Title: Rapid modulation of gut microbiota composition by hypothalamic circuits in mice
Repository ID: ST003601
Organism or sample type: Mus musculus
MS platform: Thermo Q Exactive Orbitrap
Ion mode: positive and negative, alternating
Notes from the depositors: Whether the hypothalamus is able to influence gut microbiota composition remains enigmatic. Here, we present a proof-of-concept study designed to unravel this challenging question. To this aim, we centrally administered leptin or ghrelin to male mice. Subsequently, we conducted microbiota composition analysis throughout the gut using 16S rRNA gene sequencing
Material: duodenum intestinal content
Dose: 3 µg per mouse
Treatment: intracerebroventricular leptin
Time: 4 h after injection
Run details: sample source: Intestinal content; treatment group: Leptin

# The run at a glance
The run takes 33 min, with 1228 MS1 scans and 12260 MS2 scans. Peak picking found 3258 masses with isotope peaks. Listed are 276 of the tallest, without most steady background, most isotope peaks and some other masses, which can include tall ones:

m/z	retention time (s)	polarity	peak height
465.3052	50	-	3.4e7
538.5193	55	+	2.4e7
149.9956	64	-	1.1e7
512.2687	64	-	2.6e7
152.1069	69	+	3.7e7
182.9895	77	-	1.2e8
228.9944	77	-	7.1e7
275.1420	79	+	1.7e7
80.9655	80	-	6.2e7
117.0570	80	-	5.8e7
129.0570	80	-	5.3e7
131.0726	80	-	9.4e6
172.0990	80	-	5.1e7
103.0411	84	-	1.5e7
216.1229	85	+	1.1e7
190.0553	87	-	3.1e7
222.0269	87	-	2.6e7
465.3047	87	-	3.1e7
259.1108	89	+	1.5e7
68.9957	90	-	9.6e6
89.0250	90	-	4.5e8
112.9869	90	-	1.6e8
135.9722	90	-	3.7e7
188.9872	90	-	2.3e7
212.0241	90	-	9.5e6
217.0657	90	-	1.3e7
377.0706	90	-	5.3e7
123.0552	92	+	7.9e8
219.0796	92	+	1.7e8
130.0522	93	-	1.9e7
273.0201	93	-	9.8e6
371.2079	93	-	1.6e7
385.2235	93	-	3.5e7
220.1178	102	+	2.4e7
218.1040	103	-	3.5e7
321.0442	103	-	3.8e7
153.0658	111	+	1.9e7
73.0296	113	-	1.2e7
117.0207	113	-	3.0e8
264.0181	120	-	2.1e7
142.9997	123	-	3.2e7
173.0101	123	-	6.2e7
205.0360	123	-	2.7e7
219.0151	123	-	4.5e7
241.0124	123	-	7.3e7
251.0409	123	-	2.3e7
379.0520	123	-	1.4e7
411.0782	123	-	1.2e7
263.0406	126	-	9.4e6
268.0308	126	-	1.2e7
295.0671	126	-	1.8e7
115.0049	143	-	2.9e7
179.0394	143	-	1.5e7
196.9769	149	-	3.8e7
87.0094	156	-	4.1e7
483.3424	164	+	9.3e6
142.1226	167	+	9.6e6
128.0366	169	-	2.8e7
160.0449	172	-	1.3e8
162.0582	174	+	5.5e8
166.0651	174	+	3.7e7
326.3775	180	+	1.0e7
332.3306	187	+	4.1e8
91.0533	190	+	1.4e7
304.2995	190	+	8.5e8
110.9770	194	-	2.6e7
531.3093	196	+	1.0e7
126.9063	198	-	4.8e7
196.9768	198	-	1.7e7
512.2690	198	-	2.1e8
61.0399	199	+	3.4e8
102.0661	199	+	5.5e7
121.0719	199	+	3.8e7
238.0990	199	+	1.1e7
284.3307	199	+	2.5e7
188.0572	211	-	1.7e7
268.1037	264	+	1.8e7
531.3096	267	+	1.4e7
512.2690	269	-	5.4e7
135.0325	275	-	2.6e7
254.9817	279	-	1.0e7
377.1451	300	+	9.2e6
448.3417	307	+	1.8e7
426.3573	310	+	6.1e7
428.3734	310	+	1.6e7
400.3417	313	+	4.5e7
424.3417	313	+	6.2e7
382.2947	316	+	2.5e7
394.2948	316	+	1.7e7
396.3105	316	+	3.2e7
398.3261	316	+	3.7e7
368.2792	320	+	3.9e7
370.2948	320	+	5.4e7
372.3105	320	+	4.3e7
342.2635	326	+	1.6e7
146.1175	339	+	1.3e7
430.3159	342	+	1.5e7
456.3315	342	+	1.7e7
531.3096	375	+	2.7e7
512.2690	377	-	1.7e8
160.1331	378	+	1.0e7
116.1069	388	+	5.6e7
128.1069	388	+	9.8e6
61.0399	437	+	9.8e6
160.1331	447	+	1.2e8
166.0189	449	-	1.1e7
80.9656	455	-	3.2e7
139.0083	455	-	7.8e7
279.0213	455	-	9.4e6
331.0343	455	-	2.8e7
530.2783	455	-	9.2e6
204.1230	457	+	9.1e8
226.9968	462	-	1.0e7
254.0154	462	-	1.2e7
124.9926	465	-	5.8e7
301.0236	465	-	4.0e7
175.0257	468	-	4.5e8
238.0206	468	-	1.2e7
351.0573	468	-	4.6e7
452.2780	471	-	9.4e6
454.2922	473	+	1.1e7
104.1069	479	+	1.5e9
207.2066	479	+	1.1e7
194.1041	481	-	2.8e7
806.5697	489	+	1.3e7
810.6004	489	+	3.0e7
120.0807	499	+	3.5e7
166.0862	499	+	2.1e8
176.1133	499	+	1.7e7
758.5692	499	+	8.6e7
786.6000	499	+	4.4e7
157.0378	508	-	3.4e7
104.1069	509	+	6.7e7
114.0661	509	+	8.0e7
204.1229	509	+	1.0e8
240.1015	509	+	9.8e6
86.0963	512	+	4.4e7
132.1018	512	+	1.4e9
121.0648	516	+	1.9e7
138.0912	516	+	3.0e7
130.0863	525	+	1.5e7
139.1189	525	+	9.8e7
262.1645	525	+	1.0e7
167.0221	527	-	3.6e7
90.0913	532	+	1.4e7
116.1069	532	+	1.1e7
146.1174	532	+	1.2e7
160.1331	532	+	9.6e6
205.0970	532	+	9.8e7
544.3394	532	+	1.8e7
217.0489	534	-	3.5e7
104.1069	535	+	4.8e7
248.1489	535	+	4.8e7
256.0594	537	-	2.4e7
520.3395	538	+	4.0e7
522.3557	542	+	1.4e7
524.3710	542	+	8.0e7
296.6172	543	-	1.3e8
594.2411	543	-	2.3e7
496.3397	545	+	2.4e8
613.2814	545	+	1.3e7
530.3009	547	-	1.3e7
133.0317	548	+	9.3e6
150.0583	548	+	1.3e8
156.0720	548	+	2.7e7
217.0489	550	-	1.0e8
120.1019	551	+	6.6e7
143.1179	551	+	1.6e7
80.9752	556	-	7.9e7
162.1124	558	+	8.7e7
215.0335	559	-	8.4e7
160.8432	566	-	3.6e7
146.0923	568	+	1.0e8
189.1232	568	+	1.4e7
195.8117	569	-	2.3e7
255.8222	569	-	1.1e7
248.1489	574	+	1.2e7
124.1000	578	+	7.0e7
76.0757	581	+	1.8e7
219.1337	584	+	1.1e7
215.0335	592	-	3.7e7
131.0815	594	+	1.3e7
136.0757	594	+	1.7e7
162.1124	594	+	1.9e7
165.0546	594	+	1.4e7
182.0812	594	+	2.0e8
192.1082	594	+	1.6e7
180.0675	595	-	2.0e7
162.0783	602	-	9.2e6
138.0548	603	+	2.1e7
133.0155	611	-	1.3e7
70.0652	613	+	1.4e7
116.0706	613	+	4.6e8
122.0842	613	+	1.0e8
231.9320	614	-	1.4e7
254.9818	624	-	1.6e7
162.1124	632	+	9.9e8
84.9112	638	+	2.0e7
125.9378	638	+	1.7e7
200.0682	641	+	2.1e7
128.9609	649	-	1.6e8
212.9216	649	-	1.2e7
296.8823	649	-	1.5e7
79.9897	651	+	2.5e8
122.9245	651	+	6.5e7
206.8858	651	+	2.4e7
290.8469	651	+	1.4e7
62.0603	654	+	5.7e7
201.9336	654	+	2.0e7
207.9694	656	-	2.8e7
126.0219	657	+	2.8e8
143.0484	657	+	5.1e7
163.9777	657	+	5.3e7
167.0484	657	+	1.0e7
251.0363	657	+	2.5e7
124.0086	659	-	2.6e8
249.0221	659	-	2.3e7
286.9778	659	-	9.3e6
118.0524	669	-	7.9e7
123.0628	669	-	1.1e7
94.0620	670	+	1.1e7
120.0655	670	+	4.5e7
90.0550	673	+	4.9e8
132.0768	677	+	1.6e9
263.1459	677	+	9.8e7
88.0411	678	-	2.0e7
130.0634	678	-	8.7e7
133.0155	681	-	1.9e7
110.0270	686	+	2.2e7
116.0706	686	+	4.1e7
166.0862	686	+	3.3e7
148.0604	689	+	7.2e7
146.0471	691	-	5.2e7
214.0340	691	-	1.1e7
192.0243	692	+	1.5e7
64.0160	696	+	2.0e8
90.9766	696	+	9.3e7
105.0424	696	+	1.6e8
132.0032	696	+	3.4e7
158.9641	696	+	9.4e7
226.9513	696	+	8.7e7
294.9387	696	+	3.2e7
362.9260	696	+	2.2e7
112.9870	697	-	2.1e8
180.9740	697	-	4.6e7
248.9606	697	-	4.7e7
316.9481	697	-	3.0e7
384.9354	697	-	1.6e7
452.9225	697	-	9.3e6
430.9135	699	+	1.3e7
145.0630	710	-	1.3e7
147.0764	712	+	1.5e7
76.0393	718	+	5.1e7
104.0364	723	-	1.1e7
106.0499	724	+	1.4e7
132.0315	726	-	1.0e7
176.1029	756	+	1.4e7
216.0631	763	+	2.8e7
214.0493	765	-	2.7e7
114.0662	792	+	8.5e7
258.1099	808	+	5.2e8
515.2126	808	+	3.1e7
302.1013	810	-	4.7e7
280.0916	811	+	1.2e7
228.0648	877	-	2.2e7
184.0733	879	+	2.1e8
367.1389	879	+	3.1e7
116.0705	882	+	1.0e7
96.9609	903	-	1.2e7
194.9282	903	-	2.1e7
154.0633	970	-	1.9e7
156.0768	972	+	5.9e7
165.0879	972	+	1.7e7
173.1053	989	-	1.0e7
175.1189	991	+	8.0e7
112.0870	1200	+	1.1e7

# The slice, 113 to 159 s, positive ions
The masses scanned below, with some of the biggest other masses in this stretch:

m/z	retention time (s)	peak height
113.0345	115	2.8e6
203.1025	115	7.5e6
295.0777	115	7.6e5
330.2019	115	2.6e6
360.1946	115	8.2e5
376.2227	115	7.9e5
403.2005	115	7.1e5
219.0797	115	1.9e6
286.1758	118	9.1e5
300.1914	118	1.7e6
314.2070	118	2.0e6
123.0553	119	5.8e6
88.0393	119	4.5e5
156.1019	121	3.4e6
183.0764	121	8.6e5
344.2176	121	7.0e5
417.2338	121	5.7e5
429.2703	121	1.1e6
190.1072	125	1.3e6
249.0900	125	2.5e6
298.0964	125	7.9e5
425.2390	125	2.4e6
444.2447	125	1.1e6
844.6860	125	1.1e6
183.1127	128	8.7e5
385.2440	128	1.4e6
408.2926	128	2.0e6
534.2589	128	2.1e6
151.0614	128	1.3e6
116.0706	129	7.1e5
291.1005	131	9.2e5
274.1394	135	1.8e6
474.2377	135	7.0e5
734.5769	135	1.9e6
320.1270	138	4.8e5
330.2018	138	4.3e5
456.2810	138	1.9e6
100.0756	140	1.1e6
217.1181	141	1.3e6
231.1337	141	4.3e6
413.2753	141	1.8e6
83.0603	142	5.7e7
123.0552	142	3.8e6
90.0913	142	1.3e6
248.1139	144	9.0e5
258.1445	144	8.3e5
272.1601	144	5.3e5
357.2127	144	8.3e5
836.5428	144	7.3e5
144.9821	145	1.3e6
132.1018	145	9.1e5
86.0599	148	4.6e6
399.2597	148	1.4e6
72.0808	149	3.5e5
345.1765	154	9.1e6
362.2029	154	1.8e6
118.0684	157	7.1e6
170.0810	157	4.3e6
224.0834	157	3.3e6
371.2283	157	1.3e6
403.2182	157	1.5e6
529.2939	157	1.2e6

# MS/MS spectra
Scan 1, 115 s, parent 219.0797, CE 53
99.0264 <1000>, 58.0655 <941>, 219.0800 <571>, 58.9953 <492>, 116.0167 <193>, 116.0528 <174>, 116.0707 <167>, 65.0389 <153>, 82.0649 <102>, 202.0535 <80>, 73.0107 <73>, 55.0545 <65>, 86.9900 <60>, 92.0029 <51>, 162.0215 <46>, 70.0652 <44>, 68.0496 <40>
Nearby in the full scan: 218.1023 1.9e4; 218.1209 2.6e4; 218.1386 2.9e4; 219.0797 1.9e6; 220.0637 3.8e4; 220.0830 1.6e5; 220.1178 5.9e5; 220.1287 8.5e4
Ion C8H15N2O3S+, likely [M+H]+ of C8H14N2O3S; structure open. Estimated probability 1.00.
Possible structures for C8H14N2O3S [M+H]+ (probability): CC1(C)NC(C(=O)NCC(=O)O)CS1 (in silico), p=18%; CCC1NC(C(=O)NCC(=O)O)CS1 (in silico), p=4%; not listed, p=78%
Peaks: 219.0800: C8H15N2O3S+ precursor; 202.0535: C8H12NO3S+ (loss of NH3); 162.0215: C5H8NO3S+ (loss of C3H7N); 116.0707: C5H10NO2+; 116.0528: C5H10NS+; 116.0167: C4H6NOS+; 99.0264: C5H7S+; 86.9900: C3H3OS+; 82.0649: C5H8N+; 73.0107: C3H5S+; 70.0652: C4H8N+; 68.0496: C4H6N+; 65.0389: C5H5+; 58.9953: C2H3S+; 58.0655: C3H8N+; 55.0545: C4H7+

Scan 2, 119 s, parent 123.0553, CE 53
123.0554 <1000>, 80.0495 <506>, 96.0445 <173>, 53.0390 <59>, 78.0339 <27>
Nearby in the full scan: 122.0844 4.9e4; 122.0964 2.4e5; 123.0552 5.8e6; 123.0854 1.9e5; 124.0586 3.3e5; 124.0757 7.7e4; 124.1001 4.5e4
C6H6N2O, seen as [M+H]+. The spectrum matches Nicotinamide, NC(=O)c1cccnc1 (MSI level 2).
Peaks: 123.0554: C6H7N2O+ precursor; 96.0445: C5H6NO+ (loss of HCN); 80.0495: C5H6N+ (loss of HNCO); 78.0339: C5H4N+ (loss of CH3NO); 53.0390: C4H5+ (loss of C2H2N2O)

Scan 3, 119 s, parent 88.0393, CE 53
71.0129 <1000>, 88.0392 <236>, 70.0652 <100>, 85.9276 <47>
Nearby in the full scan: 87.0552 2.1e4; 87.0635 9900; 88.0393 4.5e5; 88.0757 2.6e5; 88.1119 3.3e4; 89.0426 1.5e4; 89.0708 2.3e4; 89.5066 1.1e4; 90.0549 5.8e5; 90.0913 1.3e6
Composition C3H6NO2+; not identified further. Estimated probability 1.00.
Peaks: 88.0392: C3H6NO2+ precursor; 71.0129: C3H3O2+ (loss of NH3)

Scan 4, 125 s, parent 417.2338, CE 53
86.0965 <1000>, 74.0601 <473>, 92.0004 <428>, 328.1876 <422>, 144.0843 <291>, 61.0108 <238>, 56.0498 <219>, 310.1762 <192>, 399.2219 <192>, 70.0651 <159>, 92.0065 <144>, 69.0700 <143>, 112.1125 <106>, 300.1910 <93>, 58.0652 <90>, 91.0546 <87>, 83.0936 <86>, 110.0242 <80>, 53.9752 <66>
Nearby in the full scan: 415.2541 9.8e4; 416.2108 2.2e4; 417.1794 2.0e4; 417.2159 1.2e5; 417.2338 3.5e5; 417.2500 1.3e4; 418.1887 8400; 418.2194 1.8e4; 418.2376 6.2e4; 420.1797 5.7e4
Ion C18H33N4O7+, likely [M+H]+ of C18H32N4O7; structure open. Estimated probability 0.90. Class: Carboxylic acids and derivatives.
Possible structures for C18H32N4O7 [M+H]+ (probability): CCC(C)C(NC(=O)C(NC(=O)C(C)NC(C)=O)C(C)O)C(=O)NC(C)C(=O)O (in silico), p=17%; not listed, p=83%
Peaks: 328.1876: C15H26N3O5+ (loss of C3H7NO2); 310.1762: C15H24N3O4+; 300.1910: C14H26N3O4+; 112.1125: C7H14N+; 110.0242: C5H4NO2+; 92.0004: C4N2O+•; 91.0546: C7H7+; 86.0965: C5H12N+; 74.0601: C3H8NO+; 70.0651: C4H8N+; 69.0700: C5H9+; 58.0652: C3H8N+; 56.0498: C3H6N+

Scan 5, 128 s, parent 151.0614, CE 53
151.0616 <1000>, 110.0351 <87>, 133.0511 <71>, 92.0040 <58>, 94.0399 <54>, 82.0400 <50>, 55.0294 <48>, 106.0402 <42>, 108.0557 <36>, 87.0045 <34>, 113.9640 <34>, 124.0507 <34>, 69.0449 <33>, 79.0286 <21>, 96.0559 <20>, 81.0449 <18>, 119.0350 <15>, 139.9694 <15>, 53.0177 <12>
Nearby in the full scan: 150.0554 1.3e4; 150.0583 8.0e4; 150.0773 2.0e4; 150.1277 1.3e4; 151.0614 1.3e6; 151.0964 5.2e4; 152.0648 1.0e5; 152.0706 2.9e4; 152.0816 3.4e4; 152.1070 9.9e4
Composition C6H7N4O+; not identified further. Estimated probability 1.00.
Peaks: 151.0616: C6H7N4O+ precursor; 133.0511: C6H5N4+ (loss of H2O); 124.0507: C5H6N3O+ (loss of HCN); 119.0350: C5H3N4+ (loss of CH4O); 110.0351: C4H4N3O+ (loss of C2H3N); 108.0557: C5H6N3+ (loss of HNCO); 106.0402: C5H4N3+ (loss of CH3NO); 96.0559: C4H6N3+ (loss of C2HNO); 94.0399: C4H4N3+ (loss of C2H3NO); 82.0400: C3H4N3+ (loss of C3H3NO); 81.0449: C4H5N2+ (loss of C2H2N2O); 79.0286: C4H3N2+ (loss of C2H4N2O); 69.0449: C3H5N2+ (loss of C3H2N2O); 55.0294: C2H3N2+ (loss of C4H4N2O)

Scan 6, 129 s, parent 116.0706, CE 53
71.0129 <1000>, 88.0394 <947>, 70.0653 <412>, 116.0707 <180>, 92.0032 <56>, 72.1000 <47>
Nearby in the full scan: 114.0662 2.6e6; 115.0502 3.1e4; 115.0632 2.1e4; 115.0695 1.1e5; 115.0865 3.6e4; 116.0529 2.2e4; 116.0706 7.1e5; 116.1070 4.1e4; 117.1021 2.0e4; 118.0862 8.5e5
Ion C5H10NO2+, likely [M+H]+ of C5H9NO2; structure open. Estimated probability 0.97.
Peaks: 116.0707: C5H10NO2+ precursor; 88.0394: C3H6NO2+ (loss of C2H4); 71.0129: C3H3O2+ (loss of C2H7N); 70.0653: C4H8N+ (loss of CH2O2)

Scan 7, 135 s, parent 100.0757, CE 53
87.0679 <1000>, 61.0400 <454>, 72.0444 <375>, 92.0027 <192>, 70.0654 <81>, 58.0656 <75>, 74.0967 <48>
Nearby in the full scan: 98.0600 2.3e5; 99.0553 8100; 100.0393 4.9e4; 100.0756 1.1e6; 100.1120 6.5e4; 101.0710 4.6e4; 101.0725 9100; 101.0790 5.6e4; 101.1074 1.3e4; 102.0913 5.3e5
Composition C5H10NO+; not identified further. Estimated probability 0.90.
Peaks: 72.0444: C3H6NO+ (loss of C2H4); 70.0654: C4H8N+ (loss of CH2O); 58.0656: C3H8N+ (loss of C2H2O)

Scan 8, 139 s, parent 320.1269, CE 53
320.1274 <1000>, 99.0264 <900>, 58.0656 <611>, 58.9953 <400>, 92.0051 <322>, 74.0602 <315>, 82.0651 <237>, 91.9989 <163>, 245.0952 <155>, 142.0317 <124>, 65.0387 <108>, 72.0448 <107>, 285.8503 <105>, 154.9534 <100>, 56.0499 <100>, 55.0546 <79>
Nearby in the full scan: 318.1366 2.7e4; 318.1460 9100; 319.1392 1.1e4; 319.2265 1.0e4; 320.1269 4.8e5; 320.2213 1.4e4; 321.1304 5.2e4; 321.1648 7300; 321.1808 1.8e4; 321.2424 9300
Losses from the precursor: C2H5NO2 to 245.0952. Fragments with one fitting formula: 82.0651 C5H8N+, 74.0602 C3H8NO+, 72.0448 C3H6NO+, 65.0387 C5H5+, 58.0656 C3H8N+, 56.0499 C3H6N+, 55.0546 C4H7+. Tentative formulas, best first: C12H22N3O5S+ 0.46. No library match.

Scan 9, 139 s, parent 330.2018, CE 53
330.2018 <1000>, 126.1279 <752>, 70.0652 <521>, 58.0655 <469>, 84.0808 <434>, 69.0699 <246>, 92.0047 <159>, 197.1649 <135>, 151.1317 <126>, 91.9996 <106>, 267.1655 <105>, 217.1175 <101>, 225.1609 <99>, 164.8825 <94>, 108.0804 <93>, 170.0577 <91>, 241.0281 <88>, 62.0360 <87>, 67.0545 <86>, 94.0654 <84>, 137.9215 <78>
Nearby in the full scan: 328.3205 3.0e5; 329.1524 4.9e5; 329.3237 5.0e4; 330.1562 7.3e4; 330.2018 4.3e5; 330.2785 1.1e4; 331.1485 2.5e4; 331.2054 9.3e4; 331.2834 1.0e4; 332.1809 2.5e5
Fragments with one fitting formula: 126.1279 C8H16N+, 108.0804 C7H10N+, 94.0654 C6H8N+, 84.0808 C5H10N+, 70.0652 C4H8N+, 69.0699 C5H9+, 67.0545 C5H7+, 58.0655 C3H8N+. Commonly read as 84.0808 (lysine or pipecolate immonium), 70.0652 (proline immonium), though other structures fit. Tentative formulas, best first: C15H28N3O5+ 0.16. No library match.

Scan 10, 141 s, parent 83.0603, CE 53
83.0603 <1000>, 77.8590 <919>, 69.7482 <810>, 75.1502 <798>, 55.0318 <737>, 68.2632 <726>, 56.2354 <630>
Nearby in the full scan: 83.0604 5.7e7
Composition C4H7N2+; not identified further. A better scan would help confirm this. Much of the strong signal is not assigned to this ion.

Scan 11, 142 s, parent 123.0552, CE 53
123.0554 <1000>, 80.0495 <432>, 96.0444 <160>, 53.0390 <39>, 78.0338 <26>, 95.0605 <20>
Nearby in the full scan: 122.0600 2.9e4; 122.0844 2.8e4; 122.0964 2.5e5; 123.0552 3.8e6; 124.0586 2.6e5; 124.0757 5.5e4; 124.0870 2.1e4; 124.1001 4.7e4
Putatively Nicotinamide (C6H6N2O, [M+H]+): c1ncccc1C(N)=O.
Peaks: 123.0554: C6H7N2O+ precursor; 96.0444: C5H6NO+ (loss of HCN); 80.0495: C5H6N+ (loss of HNCO); 78.0338: C5H4N+ (loss of CH3NO); 53.0390: C4H5+ (loss of C2H2N2O)

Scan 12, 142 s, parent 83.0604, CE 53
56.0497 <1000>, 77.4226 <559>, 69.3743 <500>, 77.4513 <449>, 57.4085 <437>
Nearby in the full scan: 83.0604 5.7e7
Composition C4H7N2+; not identified further. A better scan would help confirm this. Much of the strong signal is not assigned to this ion.

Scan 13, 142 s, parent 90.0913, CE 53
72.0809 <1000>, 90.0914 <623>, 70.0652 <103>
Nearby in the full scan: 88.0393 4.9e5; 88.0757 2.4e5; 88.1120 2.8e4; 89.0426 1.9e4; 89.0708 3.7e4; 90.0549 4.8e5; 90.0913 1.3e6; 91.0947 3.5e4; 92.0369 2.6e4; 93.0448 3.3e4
Likely Dimethylethanolamine, CN(C)CCO (C4H11NO, [M+H]+). Estimated probability 0.77. Class: Organonitrogen compounds.
Possible structures for C4H11NO [M+H]+ (probability): Dimethylethanolamine, CN(C)CCO, p=77%; not listed, p=23%
Peaks: 90.0914: C4H12NO+ precursor; 72.0809: C4H10N+ (loss of H2O)

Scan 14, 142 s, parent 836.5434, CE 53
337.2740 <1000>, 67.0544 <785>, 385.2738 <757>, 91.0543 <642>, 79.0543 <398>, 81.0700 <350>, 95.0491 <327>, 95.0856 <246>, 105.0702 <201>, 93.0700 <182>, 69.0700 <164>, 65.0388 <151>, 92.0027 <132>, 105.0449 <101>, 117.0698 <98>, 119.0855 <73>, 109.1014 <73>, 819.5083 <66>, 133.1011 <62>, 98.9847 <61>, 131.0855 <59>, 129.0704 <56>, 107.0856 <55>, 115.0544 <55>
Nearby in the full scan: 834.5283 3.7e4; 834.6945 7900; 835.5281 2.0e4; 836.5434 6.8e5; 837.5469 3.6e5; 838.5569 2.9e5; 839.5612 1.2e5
Best ion formula, uncertain: C46H79NO10P+.
Peaks: 385.2738: C25H37O3+; 337.2740: C21H37O3+; 133.1011: C10H13+; 131.0855: C10H11+; 129.0704: C10H9+; 119.0855: C9H11+; 117.0698: C9H9+; 115.0544: C9H7+; 109.1014: C8H13+; 107.0856: C8H11+; 105.0702: C8H9+; 98.9847: H4O4P+; 95.0856: C7H11+; 95.0491: C6H7O+; 93.0700: C7H9+; 91.0543: C7H7+; 81.0700: C6H9+; 79.0543: C6H7+; 69.0700: C5H9+; 67.0544: C5H7+; 65.0388: C5H5+

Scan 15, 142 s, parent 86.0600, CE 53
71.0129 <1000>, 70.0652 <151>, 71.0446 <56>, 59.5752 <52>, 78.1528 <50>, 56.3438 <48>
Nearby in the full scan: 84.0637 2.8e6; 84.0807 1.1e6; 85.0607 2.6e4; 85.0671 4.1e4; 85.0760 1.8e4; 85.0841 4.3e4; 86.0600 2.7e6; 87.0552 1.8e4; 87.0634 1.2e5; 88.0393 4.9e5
Best ion formula, uncertain: C4H8NO+. Much of the strong signal is not assigned to this ion.

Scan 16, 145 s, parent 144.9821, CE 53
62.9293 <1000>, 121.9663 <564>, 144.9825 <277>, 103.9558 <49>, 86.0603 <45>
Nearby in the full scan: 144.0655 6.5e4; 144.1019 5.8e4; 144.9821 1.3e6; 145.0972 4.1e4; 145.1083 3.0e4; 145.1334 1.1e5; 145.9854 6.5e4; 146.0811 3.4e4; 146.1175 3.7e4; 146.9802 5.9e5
Reads as inorganic or metal-containing ion. Estimated probability 0.80.

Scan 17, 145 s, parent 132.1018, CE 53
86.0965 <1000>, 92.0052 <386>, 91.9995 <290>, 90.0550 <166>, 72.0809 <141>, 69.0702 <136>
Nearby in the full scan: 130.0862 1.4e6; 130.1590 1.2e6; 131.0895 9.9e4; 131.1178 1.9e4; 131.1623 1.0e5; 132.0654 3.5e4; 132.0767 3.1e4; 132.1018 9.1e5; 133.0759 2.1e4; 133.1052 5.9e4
Ion C6H14NO2+, likely [M+H]+ of C6H13NO2; structure open. Estimated probability 0.85.
Possible structures for C6H13NO2 [M+H]+ (probability): Leucine, CC(C)CC(N)C(=O)O, p=11%; Isoleucine, CCC(C)C(N)C(=O)O, p=7%; not listed, p=82%
Peaks: 90.0550: C3H8NO2+ (loss of C3H6); 86.0965: C5H12N+ (loss of CH2O2); 72.0809: C4H10N+ (loss of C2H4O2); 69.0702: C5H9+ (loss of CH5NO2)

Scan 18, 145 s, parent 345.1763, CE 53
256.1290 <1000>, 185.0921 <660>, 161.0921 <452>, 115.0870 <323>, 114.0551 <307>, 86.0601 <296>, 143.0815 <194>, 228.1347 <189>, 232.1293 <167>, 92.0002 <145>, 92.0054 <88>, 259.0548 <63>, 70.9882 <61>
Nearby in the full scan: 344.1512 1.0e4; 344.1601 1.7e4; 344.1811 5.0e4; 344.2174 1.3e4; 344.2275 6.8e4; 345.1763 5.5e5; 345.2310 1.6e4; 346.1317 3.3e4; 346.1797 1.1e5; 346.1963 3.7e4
Likely CC(=O)NC(C)C(=O)NC(C)C(=O)NC(C)C(=O)NC(C)C(=O)O or a close isomer (C14H24N4O6, [M+H]+). Estimated probability 0.75.
Peaks: 256.1290: C11H18N3O4+ (loss of C3H7NO2); 232.1293: C9H18N3O4+; 228.1347: C10H18N3O3+; 185.0921: C8H13N2O3+; 161.0921: C6H13N2O3+; 143.0815: C6H11N2O2+; 115.0870: C5H11N2O+; 114.0551: C5H8NO2+; 92.0002: C4N2O+•; 86.0601: C4H8NO+

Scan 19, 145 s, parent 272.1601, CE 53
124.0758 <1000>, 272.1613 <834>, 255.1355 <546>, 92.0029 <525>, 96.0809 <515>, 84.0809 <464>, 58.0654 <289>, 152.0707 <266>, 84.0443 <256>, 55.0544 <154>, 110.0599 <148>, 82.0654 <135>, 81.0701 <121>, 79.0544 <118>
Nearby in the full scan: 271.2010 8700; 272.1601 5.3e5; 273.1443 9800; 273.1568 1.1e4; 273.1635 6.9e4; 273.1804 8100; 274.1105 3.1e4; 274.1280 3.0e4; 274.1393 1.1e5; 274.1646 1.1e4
Best ion formula, uncertain: C12H22N3O4+. Estimated probability 0.76.
Peaks: 272.1613: C12H22N3O4+ precursor; 152.0707: C8H10NO2+; 124.0758: C7H10NO+; 110.0599: C6H8NO+; 96.0809: C6H10N+; 84.0809: C5H10N+; 84.0443: C4H6NO+; 82.0654: C5H8N+; 81.0701: C6H9+; 79.0544: C6H7+; 58.0654: C3H8N+; 55.0544: C4H7+

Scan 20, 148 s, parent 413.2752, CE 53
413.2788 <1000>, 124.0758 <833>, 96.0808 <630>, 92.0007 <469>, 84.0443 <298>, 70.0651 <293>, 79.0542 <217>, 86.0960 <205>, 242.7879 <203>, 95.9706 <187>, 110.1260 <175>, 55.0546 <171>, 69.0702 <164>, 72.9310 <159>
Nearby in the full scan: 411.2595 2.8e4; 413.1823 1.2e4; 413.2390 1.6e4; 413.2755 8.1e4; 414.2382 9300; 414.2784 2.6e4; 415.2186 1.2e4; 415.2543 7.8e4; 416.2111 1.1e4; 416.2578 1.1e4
Fragments with one fitting formula: 124.0758 C7H10NO+, 96.0808 C6H10N+, 84.0443 C4H6NO+, 79.0542 C6H7+, 70.0651 C4H8N+, 69.0702 C5H9+, 55.0546 C4H7+. Commonly read as 84.0443 (glutamate or glutamine fragment), 70.0651 (proline immonium), though other structures fit. Tentative formulas, best first: C20H37N4O5+ 0.43. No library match.

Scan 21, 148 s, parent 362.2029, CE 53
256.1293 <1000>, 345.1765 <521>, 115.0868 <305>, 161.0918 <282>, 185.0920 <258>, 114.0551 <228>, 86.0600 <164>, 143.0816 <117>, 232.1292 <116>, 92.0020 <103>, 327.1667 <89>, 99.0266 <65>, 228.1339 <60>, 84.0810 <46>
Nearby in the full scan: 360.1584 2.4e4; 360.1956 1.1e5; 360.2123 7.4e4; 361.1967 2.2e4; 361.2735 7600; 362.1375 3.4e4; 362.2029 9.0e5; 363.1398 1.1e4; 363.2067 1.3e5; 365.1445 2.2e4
Comes out with scan 18, and together they fit one molecule, C14H24N4O6, as [M+H]+ there and [M+NH4]+ here. Tentatively CC(=O)NC(C)C(=O)NC(C)C(=O)NC(C)C(=O)NC(C)C(=O)O or a related isomer (C14H24N4O6, [M+NH4]+). Estimated probability 0.64.
Peaks: 345.1765: C14H25N4O6+ (loss of NH3); 327.1667: C14H23N4O5+ (loss of H2O + NH3); 256.1293: C11H18N3O4+; 232.1292: C9H18N3O4+; 228.1339: C10H18N3O3+; 185.0920: C8H13N2O3+; 161.0918: C6H13N2O3+; 143.0816: C6H11N2O2+; 115.0868: C5H11N2O+; 114.0551: C5H8NO2+; 86.0600: C4H8NO+; 84.0810: C5H10N+

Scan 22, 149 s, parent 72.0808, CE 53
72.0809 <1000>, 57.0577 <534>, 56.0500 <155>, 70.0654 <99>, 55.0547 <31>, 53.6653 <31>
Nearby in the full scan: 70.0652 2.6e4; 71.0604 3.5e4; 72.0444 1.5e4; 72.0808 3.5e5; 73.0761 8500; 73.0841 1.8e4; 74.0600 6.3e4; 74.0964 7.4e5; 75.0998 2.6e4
Composition C4H10N+; not identified further. Estimated probability 1.00.
Peaks: 72.0809: C4H10N+ precursor; 56.0500: C3H6N+ (loss of CH4); 55.0547: C4H7+ (loss of NH3)

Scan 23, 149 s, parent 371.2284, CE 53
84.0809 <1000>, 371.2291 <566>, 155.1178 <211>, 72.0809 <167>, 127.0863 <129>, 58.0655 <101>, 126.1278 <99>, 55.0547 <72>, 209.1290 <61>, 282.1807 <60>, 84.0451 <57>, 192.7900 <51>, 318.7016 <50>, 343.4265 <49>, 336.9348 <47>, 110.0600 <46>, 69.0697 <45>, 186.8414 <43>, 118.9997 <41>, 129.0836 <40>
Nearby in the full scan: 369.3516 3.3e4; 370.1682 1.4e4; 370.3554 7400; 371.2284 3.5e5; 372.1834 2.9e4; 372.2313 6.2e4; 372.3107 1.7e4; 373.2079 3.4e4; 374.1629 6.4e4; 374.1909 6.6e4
Best ion formula, uncertain: C17H31N4O5+. This spectrum alone may not be enough to confirm it. Estimated probability 0.59.
Peaks: 371.2291: C17H31N4O5+ precursor; 282.1807: C14H24N3O3+ (loss of C3H7NO2); 209.1290: C11H17N2O2+; 155.1178: C8H15N2O+; 127.0863: C6H11N2O+; 126.1278: C8H16N+; 110.0600: C6H8NO+; 84.0809: C5H10N+; 84.0451: C4H6NO+; 72.0809: C4H10N+; 69.0697: C5H9+; 58.0655: C3H8N+; 55.0547: C4H7+

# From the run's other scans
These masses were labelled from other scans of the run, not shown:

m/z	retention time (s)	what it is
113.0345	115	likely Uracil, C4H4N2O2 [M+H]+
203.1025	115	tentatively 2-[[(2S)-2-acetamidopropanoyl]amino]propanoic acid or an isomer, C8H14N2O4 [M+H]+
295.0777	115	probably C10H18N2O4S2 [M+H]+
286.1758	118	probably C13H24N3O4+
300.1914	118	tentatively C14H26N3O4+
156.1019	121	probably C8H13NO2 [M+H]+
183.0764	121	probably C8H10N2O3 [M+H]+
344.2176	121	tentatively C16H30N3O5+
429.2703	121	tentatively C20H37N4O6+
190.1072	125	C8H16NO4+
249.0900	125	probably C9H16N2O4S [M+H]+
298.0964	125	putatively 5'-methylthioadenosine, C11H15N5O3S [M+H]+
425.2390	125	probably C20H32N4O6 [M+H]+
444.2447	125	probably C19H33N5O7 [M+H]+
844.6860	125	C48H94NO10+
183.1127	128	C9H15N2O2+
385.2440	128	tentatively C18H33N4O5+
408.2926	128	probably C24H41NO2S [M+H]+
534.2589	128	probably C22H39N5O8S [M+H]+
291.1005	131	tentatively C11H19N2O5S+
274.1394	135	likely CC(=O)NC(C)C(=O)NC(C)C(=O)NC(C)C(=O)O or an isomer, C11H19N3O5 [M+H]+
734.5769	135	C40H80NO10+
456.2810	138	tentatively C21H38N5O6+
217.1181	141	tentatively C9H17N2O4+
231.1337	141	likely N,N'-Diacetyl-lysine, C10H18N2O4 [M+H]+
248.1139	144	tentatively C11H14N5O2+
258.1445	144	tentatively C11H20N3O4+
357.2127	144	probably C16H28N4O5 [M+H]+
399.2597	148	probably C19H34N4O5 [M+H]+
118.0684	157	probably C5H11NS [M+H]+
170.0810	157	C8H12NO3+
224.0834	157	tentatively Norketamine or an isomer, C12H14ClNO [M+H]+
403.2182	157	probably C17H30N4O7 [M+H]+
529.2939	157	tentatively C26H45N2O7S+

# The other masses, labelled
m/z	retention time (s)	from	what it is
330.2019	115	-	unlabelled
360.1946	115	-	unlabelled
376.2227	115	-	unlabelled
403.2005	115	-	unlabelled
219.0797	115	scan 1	probably C8H14N2O3S [M+H]+
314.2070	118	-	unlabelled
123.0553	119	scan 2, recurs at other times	putatively Nicotinamide, C6H6N2O [M+H]+ (perhaps background, or a peak's tail)
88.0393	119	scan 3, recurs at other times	C3H6NO2+ (perhaps background, or a peak's tail)
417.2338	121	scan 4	probably C18H32N4O7 [M+H]+
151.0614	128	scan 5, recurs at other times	C6H7N4O+ (perhaps background, or a peak's tail)
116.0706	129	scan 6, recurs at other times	probably C5H9NO2 [M+H]+ (perhaps background, or a peak's tail)
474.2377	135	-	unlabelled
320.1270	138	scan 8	unlabelled
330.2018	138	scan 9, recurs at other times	unlabelled (perhaps background, or a peak's tail)
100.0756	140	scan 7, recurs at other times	C5H10NO+ (perhaps background, or a peak's tail)
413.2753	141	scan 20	unlabelled
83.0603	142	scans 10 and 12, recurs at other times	probably C4H7N2+ (the spectrum may be mixed) (perhaps background, or a peak's tail)
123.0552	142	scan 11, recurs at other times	putatively Nicotinamide, C6H6N2O [M+H]+ (perhaps background, or a peak's tail)
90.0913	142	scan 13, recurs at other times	likely Dimethylethanolamine, C4H11NO [M+H]+ (perhaps background, or a peak's tail)
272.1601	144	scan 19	tentatively C12H22N3O4+
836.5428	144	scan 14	tentatively C46H79NO10P+
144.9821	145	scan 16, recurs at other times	probably an inorganic or metal-containing ion (perhaps background, or a peak's tail)
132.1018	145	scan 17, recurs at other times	probably C6H13NO2 [M+H]+ (perhaps background, or a peak's tail)
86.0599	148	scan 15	tentatively C4H8NO+ (the spectrum may be mixed)
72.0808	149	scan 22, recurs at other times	C4H10N+ (perhaps background, or a peak's tail)
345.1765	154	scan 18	likely CC(=O)NC(C)C(=O)NC(C)C(=O)NC(C)C(=O)NC(C)C(=O)O or an isomer, C14H24N4O6 [M+H]+
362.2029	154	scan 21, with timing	probably [M+NH4]+ of the molecule that gives 345.1765 (C14H24N4O6)
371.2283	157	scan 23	tentatively C17H31N4O5+

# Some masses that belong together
- At 154 s, 2 masses probably come from one molecule, likely CC(=O)NC(C)C(=O)NC(C)C(=O)NC(C)C(=O)NC(C)C(=O)O or an isomer (C14H24N4O6): 345.1765 [M+H]+ and 362.2029 [M+NH4]+.